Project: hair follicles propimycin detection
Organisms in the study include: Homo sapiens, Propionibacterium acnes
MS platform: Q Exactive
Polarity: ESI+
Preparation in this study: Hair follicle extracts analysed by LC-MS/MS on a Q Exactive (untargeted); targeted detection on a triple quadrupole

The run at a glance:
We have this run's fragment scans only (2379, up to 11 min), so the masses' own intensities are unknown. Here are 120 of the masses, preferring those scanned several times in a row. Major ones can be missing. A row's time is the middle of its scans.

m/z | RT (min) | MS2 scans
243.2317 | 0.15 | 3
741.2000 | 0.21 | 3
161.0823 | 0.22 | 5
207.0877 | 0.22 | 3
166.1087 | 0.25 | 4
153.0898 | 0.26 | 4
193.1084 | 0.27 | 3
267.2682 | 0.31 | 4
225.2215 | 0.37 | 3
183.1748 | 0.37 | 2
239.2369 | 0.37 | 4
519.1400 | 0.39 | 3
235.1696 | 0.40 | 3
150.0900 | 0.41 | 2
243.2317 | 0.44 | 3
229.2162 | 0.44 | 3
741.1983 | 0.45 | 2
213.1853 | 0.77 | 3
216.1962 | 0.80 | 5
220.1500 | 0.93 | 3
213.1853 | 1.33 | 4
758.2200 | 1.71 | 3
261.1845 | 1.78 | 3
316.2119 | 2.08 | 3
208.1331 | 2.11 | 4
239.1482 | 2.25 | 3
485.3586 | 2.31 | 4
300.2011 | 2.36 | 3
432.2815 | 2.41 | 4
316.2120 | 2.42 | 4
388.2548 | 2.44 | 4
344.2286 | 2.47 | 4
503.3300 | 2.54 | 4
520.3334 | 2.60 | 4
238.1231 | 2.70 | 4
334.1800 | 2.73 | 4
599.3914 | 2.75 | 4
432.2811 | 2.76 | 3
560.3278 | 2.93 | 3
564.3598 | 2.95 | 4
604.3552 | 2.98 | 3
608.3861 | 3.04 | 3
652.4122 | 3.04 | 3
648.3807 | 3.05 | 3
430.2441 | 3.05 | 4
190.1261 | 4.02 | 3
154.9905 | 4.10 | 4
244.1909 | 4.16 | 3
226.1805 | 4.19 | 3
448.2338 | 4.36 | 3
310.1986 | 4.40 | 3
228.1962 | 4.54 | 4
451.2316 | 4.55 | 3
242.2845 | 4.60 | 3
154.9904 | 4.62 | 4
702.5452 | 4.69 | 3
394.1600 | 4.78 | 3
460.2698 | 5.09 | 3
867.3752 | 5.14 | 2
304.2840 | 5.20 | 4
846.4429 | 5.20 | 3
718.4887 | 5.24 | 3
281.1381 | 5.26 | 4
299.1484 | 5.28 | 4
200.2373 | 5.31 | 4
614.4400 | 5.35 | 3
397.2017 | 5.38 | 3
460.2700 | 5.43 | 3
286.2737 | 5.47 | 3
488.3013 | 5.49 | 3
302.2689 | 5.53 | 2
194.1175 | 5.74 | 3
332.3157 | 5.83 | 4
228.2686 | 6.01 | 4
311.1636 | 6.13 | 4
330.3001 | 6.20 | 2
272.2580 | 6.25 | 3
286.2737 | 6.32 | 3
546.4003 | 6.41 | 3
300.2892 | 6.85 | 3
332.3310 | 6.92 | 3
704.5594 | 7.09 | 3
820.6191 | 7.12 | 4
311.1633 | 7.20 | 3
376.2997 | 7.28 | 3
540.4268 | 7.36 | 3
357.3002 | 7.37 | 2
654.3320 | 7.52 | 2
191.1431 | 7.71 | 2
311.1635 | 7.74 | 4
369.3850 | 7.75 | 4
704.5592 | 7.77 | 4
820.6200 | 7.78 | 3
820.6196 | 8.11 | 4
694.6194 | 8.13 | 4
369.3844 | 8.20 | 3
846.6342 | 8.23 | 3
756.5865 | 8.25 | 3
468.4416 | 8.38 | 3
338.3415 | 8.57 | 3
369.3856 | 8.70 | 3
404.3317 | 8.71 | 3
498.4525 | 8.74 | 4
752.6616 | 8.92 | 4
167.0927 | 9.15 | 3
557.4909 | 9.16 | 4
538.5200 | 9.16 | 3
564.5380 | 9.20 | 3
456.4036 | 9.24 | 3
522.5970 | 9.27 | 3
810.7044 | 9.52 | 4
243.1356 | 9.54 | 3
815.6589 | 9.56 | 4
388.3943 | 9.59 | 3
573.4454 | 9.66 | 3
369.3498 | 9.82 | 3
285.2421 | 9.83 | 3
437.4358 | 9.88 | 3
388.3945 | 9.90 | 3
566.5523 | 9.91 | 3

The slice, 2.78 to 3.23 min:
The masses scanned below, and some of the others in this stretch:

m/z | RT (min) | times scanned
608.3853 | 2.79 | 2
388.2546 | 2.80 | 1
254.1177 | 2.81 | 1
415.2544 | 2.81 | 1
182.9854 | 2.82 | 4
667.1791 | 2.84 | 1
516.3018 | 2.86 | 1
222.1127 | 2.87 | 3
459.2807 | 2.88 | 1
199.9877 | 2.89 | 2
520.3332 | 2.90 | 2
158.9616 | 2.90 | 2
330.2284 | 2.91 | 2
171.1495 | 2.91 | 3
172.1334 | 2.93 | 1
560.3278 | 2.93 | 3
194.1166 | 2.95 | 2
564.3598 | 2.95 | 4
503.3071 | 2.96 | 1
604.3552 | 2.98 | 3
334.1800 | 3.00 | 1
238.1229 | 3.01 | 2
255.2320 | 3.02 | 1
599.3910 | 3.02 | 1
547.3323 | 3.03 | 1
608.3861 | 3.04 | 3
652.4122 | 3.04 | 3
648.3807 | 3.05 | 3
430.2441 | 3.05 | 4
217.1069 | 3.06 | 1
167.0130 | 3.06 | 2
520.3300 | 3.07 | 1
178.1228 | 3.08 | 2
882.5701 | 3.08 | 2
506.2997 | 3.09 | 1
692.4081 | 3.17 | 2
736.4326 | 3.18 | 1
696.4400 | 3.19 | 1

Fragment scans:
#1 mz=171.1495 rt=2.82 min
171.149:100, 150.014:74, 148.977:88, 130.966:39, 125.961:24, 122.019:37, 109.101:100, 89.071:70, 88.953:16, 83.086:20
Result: Ion formula probably C9H19N2O+. Much of the strong signal is not assigned to this ion.

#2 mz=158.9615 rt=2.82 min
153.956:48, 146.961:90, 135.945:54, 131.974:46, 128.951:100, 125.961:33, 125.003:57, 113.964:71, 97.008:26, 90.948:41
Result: Reads as salt cluster ion.

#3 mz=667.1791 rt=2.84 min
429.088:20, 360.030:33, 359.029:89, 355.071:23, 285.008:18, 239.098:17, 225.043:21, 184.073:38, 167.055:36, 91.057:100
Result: Reads as siloxane background ion.

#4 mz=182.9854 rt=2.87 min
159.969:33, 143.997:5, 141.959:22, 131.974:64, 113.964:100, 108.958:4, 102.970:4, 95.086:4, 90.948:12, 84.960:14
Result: Reads as inorganic or metal-containing ion.

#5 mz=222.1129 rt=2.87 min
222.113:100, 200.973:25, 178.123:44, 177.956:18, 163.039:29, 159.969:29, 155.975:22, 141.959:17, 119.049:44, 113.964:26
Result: Ion formula probably C12H16NO3+.

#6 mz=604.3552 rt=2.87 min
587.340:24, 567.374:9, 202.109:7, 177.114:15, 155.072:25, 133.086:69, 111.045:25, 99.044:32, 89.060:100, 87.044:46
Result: Composition C26H54NO14+; not identified further. A better scan would help confirm this.
Peak formulas, by exact mass: 87.044 C4H7O2+; 89.060 C4H9O2+; 99.044 C5H7O2+; 133.086 C6H13O3+; 155.072 C11H9N+•; 177.114 C11H15NO+•; 202.109 C9H16NO4+

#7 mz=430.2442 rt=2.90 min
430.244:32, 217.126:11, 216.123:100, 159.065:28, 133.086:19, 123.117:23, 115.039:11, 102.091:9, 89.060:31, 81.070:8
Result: [M+H]+ of C21H35NO8; best candidate, uncertain: COC(=O)CCC(=O)OCCN1C(C)(C)CC(OC(=O)CCC(=O)OC)CC1(C)C.
Peak formulas, by exact mass: 81.070 C6H9+; 89.060 C4H9O2+; 102.091 C5H12NO+; 115.039 C5H7O3+; 123.117 C9H15+; 133.086 C6H13O3+; 159.065 C7H11O4+; 216.123 C10H18NO4+; 430.244 C21H36NO8+ precursor
Possible structures for C21H35NO8 [M+H]+ (probability): COC(=O)CCC(=O)OCCN1C(C)(C)CC(OC(=O)CCC(=O)OC)CC1(C)C 65%; not listed 35%

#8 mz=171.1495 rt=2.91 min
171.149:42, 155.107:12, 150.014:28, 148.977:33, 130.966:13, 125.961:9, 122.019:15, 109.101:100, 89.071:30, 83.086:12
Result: Ion formula probably C9H19N2O+.
Peak formulas, by exact mass: 83.086 C6H11+; 89.071 C3H9N2O+; 109.101 C8H13+; 171.149 C9H19N2O+ precursor

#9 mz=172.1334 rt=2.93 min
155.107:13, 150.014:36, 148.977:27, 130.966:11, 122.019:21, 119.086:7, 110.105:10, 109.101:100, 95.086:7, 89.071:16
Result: Likely formula C9H14O2 ([M+NH4]+, ion C9H18NO2+).

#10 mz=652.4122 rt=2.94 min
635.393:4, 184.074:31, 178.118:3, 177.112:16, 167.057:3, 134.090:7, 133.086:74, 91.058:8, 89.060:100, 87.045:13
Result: Fragments with one fitting formula: 89.060 C4H9O2+, 87.045 C4H7O2+.

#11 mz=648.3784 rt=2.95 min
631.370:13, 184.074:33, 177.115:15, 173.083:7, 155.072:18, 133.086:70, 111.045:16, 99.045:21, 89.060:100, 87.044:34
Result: Fragments with one fitting formula: 99.045 C5H7O2+, 89.060 C4H9O2+, 87.044 C4H7O2+.

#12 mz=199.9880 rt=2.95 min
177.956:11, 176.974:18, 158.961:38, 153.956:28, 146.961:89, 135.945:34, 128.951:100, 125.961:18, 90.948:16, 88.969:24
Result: Reads as inorganic or metal-containing ion.

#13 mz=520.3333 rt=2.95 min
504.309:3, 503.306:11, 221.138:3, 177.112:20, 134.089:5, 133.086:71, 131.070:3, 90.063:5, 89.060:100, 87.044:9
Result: Neutral formula C22H46O12 ([M+NH4]+); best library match undecaethylene glycol, SMILES OCCOCCOCCOCCOCCOCCOCCOCCOCCOCCOCCO. No standard was run, so an isomer is possible. Compound class: Organooxygen compounds.
Peak formulas, by exact mass: 87.044 C4H7O2+; 89.060 C4H9O2+ from *CCOCCO; 131.070 C6H11O3+; 133.086 C6H13O3+ from *CCOCCOCCO; 177.112 C8H17O4+ from *CCOCCOCCOCCO; 221.138 C10H21O5+ from *CCOCCOCCOCCOCCO; 503.306 C22H47O12+

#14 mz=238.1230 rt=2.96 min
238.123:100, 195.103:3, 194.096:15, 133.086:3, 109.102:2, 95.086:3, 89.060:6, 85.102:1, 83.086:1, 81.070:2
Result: Fragments with one fitting formula: 89.060 C4H9O2+, 85.102 C6H13+, 83.086 C6H11+.

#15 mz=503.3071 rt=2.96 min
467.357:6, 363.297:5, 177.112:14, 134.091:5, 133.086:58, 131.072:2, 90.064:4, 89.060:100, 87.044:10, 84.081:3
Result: Appears at about the same time as scan 13, and the two masses fit one molecule, C22H46O12, as [M+NH4]+ there and [M+H]+ here. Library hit: undecaethylene glycol; C22H46O12; [M+H]+; OCCOCCOCCOCCOCCOCCOCCOCCOCCOCCOCCO. (Organic oxygen compounds > Organooxygen compounds).
Peak formulas, by exact mass: 87.044 C4H7O2+; 89.060 C4H9O2+ from *CCOCCO; 133.086 C6H13O3+ from *CCOCCOCCO; 177.112 C8H17O4+ from *CCOCCOCCOCCO

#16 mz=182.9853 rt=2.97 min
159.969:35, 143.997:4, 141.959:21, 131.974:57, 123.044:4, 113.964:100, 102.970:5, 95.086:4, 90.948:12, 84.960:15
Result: Reads as inorganic or metal-containing ion.

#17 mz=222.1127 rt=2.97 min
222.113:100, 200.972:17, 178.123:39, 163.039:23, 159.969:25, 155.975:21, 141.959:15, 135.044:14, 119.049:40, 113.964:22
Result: Ion formula probably C12H16NO3+.

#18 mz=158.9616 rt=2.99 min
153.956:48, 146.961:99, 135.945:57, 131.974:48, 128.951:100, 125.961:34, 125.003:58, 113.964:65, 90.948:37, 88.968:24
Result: Reads as salt cluster ion.

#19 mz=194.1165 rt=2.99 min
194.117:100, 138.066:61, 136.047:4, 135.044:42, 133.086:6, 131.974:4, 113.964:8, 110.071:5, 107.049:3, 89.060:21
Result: Composition C11H16NO2+; not identified further. A better scan would help confirm this.

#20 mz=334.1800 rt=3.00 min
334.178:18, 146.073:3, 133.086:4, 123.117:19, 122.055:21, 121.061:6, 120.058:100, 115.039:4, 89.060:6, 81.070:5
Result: Likely formula C16H28ClNO4 ([M+H]+, ion C16H29ClNO4+).
Peak formulas, by exact mass: 81.070 C6H9+; 120.058 C5H11ClN+; 123.117 C9H15+; 334.178 C16H29ClNO4+ precursor
Possible structures for C16H28ClNO4 [M+H]+ (probability): CC1(C)CC(OC(=O)CCCC(=O)O)CC(C)(C)N1CCCl (in silico) 14%; not listed 86%

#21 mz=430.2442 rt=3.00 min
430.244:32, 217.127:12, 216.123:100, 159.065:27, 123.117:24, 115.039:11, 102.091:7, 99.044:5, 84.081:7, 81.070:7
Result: [M+H]+ of C21H35NO8, probably COC(=O)CCC(=O)OCCN1C(C)(C)CC(OC(=O)CCC(=O)OC)CC1(C)C. Class: Carboxylic acids and derivatives.
Peak formulas, by exact mass: 81.070 C6H9+; 84.081 C5H10N+ tetrahydropyridinium (piperidine type); 99.044 C5H7O2+; 102.091 C5H12NO+; 115.039 C5H7O3+ from *C(=O)CCC(=O)OC; 123.117 C9H15+; 159.065 C7H11O4+ from *CCOC(=O)CCC(=O)OC; 216.123 C10H18NO4+; 430.244 C21H36NO8+ precursor
Possible structures for C21H35NO8 [M+H]+ (probability): COC(=O)CCC(=O)OCCN1C(C)(C)CC(OC(=O)CCC(=O)OC)CC1(C)C 78%; not listed 22%

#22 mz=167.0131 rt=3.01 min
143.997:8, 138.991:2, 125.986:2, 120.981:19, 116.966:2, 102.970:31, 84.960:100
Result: Reads as inorganic or metal-containing ion.

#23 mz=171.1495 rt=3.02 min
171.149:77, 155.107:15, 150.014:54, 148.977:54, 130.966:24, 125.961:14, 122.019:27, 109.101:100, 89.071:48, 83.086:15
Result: Ion formula probably C9H19N2O+.

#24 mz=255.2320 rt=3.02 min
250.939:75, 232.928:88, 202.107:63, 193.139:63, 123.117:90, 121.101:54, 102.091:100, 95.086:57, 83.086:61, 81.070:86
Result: Fragments with one fitting formula: 123.117 C9H15+, 95.086 C7H11+, 83.086 C6H11+, 81.070 C6H9+.

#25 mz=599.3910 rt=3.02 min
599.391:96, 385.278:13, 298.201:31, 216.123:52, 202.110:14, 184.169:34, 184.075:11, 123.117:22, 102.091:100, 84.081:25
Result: Fragments with one fitting formula: 123.117 C9H15+, 84.081 C5H10N+.

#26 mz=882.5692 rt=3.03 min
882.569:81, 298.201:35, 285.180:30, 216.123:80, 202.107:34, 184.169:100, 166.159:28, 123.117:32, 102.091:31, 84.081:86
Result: Fragments with one fitting formula: 166.159 C11H20N+, 123.117 C9H15+, 84.081 C5H10N+.

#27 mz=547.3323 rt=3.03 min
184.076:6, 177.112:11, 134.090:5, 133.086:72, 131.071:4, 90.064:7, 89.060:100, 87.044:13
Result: [M+H]+ of C24H50O13, probably dodecaethylene glycol, OCCOCCOCCOCCOCCOCCOCCOCCOCCOCCOCCOCCO. Class: Organooxygen compounds.
Peak formulas, by exact mass: 87.044 C4H7O2+; 89.060 C4H9O2+ from *CCOCCO; 131.071 C6H11O3+; 133.086 C6H13O3+ from *CCOCCOCCO; 177.112 C8H17O4+ from *CCOCCOCCOCCO
Possible structures for C24H50O13 [M+H]+ (probability): dodecaethylene glycol, OCCOCCOCCOCCOCCOCCOCCOCCOCCOCCOCCOCCO 83%; not listed 17%

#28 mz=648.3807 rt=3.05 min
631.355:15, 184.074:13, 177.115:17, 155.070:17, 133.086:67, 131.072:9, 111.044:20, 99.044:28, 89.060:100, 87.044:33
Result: Likely formula C28H54O15 ([M+NH4]+, ion C28H58NO15+).
Peak formulas, by exact mass: 87.044 C4H7O2+; 89.060 C4H9O2+; 99.044 C5H7O2+; 111.044 C6H7O2+; 133.086 C6H13O3+; 155.070 C8H11O3+; 177.115 C11H15NO+•; 631.355 C28H55O15+
Possible structures for C28H54O15 [M+NH4]+ (probability): OCCOCCOCCOCCOCCOCCOC1COC2C(OCCOCCOCCOCCOCCO)COC12 (in silico) 14%; not listed 86%

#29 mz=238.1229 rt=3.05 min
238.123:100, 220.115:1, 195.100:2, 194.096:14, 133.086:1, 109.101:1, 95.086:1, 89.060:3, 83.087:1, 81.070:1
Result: Formula C16H15NO ([M+H]+), rings plus double bonds: 10. No structure assigned.
Peak formulas, by exact mass: 81.070 C6H9+; 83.087 C6H11+; 95.086 C7H11+; 194.096 C14H12N+; 238.123 C16H16NO+ precursor

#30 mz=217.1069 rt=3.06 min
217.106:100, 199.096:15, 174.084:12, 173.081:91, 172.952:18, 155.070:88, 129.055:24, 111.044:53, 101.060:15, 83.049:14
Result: [M+H]+ of C10H16O5; best candidate, uncertain: Lactone G (AA-DEG), O=C1CCCCC(=O)OCCOCCO1.
Peak formulas, by exact mass: 83.049 C5H7O+; 101.060 C5H9O2+; 111.044 C6H7O2+; 129.055 C6H9O3+; 155.070 C8H11O3+; 173.081 C8H13O4+; 199.096 C10H15O4+; 217.106 C10H17O5+ precursor
Possible structures for C10H16O5 [M+H]+ (probability): Lactone G (AA-DEG), O=C1CCCCC(=O)OCCOCCO1 62%; not listed 38%

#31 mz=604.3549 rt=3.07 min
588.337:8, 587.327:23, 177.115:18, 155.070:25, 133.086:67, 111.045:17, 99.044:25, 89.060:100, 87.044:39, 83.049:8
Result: Likely formula C26H50O14 ([M+NH4]+, ion C26H54NO14+).
Peak formulas, by exact mass: 83.049 C5H7O+; 87.044 C4H7O2+; 89.060 C4H9O2+; 99.044 C5H7O2+; 133.086 C6H13O3+; 155.070 C8H11O3+; 177.115 C11H15NO+•; 587.327 C26H51O14+

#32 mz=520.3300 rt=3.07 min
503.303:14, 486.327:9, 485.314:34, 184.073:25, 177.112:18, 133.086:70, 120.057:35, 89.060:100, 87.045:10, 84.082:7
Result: Composition C22H50NO12+; not identified further. Class: Organooxygen compounds.
Peak formulas, by exact mass: 87.045 C4H7O2+; 89.060 C4H9O2+; 120.057 C8H8O+•; 133.086 C6H13O3+; 177.112 C8H17O4+; 503.303 C22H47O12+

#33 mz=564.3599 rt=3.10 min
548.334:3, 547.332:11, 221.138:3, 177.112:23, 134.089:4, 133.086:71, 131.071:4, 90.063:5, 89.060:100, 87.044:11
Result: C24H50O13, seen as [M+NH4]+. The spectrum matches dodecaethylene glycol, O(CCO)CCOCCOCCOCCOCCOCCOCCOCCOCCOCCOCCO (MSI level 2). (Organooxygen compounds).
Peak formulas, by exact mass: 87.044 C4H7O2+; 89.060 C4H9O2+ from *CCOCCO; 131.071 C6H11O3+; 133.086 C6H13O3+ from *CCOCCOCCO; 177.112 C8H17O4+ from *CCOCCOCCOCCO; 221.138 C10H21O5+ from *CCOCCOCCOCCOCCO; 547.332 C24H51O13+

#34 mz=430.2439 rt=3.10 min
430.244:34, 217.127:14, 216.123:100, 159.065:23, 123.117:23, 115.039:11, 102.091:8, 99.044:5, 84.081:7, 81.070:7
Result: [M+H]+ of C21H35NO8, probably COC(=O)CCC(=O)OCCN1C(C)(C)CC(OC(=O)CCC(=O)OC)CC1(C)C. Class: Carboxylic acids and derivatives.
Peak formulas, by exact mass: 81.070 C6H9+; 84.081 C5H10N+ tetrahydropyridinium (piperidine type); 99.044 C5H7O2+; 102.091 C5H12NO+; 115.039 C5H7O3+ from *C(=O)CCC(=O)OC; 123.117 C9H15+; 159.065 C7H11O4+ from *CCOC(=O)CCC(=O)OC; 216.123 C10H18NO4+; 430.244 C21H36NO8+ precursor
Possible structures for C21H35NO8 [M+H]+ (probability): COC(=O)CCC(=O)OCCN1C(C)(C)CC(OC(=O)CCC(=O)OC)CC1(C)C 78%; not listed 22%

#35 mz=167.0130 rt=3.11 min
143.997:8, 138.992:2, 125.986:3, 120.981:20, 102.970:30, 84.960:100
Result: Reads as inorganic or metal-containing ion.

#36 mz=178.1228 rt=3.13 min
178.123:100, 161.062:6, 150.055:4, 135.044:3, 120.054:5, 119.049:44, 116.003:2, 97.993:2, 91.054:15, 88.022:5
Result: Composition C11H16NO+; not identified further.
Peak formulas, by exact mass: 91.054 C7H7+; 119.049 C8H7O+; 178.123 C11H16NO+ precursor

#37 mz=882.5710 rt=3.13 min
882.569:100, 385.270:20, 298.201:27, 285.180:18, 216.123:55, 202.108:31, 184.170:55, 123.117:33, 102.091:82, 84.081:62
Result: Fragments with one fitting formula: 123.117 C9H15+, 84.081 C5H10N+.

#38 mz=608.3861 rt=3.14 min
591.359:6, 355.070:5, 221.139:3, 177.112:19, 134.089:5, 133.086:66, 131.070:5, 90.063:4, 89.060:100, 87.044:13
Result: Formula C26H54O14, ion [M+NH4]+. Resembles HO-PEG13-OH (C(COCCOCCOCCOCCOCCOCCO)OCCOCCOCCOCCOCCOCCO) but not peak for peak; possibly an isomer.
Peak formulas, by exact mass: 87.044 C4H7O2+; 89.060 C4H9O2+; 133.086 C6H13O3+; 177.112 C8H17O4+; 221.139 C10H21O5+

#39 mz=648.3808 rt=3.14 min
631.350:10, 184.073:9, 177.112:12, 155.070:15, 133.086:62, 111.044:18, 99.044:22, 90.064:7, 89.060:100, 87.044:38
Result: Likely formula C28H54O15 ([M+NH4]+, ion C28H58NO15+).
Peak formulas, by exact mass: 87.044 C4H7O2+; 89.060 C4H9O2+; 99.044 C5H7O2+; 111.044 C6H7O2+; 133.086 C6H13O3+; 155.070 C8H11O3+; 177.112 C8H17O4+; 631.350 C28H55O15+
Possible structures for C28H54O15 [M+NH4]+ (probability): OCCOCCOCCOCCOCCOCCOC1COC2C(OCCOCCOCCOCCOCCO)COC12 (in silico) 14%; not listed 86%

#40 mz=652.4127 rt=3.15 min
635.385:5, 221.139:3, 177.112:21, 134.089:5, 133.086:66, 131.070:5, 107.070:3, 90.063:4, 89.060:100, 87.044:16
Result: [M+NH4]+ of C28H58O15. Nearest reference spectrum HO-PEG14-OH, C(COCCOCCOCCOCCOCCO)OCCOCCOCCOCCOCCOCCOCCOCCO; the fit is partial, so an isomer is as likely.
Peak formulas, by exact mass: 87.044 C4H7O2+; 89.060 C4H9O2+; 131.070 C6H11O3+; 133.086 C6H13O3+; 177.112 C8H17O4+; 221.139 C10H21O5+

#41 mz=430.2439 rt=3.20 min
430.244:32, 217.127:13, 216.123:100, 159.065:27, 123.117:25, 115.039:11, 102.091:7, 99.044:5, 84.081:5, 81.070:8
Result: [M+H]+ of C21H35NO8, probably COC(=O)CCC(=O)OCCN1C(C)(C)CC(OC(=O)CCC(=O)OC)CC1(C)C. Class: Carboxylic acids and derivatives.
Peak formulas, by exact mass: 81.070 C6H9+; 84.081 C5H10N+ tetrahydropyridinium (piperidine type); 99.044 C5H7O2+; 102.091 C5H12NO+; 115.039 C5H7O3+ from *C(=O)CCC(=O)OC; 123.117 C9H15+; 159.065 C7H11O4+ from *CCOC(=O)CCC(=O)OC; 216.123 C10H18NO4+; 430.244 C21H36NO8+ precursor
Possible structures for C21H35NO8 [M+H]+ (probability): COC(=O)CCC(=O)OCCN1C(C)(C)CC(OC(=O)CCC(=O)OC)CC1(C)C 78%; not listed 22%

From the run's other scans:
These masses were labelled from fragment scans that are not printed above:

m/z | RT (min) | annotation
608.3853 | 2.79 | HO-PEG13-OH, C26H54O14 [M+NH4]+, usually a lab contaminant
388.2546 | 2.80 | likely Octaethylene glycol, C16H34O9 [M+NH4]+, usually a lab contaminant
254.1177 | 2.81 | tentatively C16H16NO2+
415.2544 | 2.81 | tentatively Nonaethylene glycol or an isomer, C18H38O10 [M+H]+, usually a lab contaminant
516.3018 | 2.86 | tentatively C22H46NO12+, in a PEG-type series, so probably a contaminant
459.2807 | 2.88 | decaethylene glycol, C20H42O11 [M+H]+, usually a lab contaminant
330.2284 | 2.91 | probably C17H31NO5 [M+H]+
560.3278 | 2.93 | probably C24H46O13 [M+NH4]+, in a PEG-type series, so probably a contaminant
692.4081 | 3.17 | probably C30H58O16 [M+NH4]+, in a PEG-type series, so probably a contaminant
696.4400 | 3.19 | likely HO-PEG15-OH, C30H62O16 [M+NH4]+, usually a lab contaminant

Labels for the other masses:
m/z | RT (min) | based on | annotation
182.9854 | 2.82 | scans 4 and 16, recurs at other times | probably an inorganic or metal-containing ion (perhaps background, or a peak's tail)
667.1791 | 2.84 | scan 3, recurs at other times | probably a siloxane background ion (perhaps background, or a peak's tail)
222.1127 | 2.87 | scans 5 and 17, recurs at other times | tentatively C12H16NO3+ (perhaps background, or a peak's tail)
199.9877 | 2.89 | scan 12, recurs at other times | probably an inorganic or metal-containing ion (perhaps background, or a peak's tail)
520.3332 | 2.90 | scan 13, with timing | probably [M+NH4]+ of the molecule that gives 503.3071 (putatively undecaethylene glycol), usually a lab contaminant
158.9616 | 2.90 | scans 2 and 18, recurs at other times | probably a salt cluster ion (perhaps background, or a peak's tail)
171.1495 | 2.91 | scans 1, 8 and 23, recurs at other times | tentatively C9H19N2O+ (the spectrum may be mixed) (perhaps background, or a peak's tail)
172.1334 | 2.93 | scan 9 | probably C9H14O2 [M+NH4]+
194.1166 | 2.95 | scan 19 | probably C11H16NO2+
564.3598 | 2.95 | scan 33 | putatively dodecaethylene glycol, C24H50O13 [M+NH4]+, usually a lab contaminant
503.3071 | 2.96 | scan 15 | putatively undecaethylene glycol, C22H46O12 [M+H]+, usually a lab contaminant
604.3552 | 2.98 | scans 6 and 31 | probably C26H50O14 [M+NH4]+, in a PEG-type series, so probably a contaminant
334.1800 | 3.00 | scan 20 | probably C16H28ClNO4 [M+H]+
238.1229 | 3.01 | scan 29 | probably C16H15NO [M+H]+
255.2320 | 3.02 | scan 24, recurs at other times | unknown (perhaps background, or a peak's tail)
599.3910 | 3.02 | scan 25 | unknown
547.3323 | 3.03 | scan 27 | likely dodecaethylene glycol, C24H50O13 [M+H]+, usually a lab contaminant
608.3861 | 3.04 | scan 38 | tentatively HO-PEG13-OH or an isomer, C26H54O14 [M+NH4]+, usually a lab contaminant
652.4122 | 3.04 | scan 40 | tentatively HO-PEG14-OH or an isomer, C28H58O15 [M+NH4]+, usually a lab contaminant
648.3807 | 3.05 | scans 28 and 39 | probably C28H54O15 [M+NH4]+, in a PEG-type series, so probably a contaminant
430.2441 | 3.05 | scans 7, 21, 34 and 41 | likely COC(=O)CCC(=O)OCCN1C(C)(C)CC(OC(=O)CCC(=O)OC)CC1(C)C, C21H35NO8 [M+H]+, usually a lab contaminant
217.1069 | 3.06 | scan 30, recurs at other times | tentatively Lactone G (AA-DEG), C10H16O5 [M+H]+, usually a lab contaminant (perhaps background, or a peak's tail)
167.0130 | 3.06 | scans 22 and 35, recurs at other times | probably an inorganic or metal-containing ion (perhaps background, or a peak's tail)
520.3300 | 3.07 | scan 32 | C22H50NO12+, in a PEG-type series, so probably a contaminant
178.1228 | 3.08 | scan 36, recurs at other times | C11H16NO+ (perhaps background, or a peak's tail)
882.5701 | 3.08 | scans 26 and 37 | unknown
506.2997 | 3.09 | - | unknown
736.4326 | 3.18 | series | probably an ethoxylated polymer, in a series with steps of C2H4O

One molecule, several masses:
- At 2.96 min, 2 masses probably come from one molecule, putatively undecaethylene glycol (C22H46O12), usually a lab contaminant: 503.3071 [M+H]+ and 520.3332 [M+NH4]+.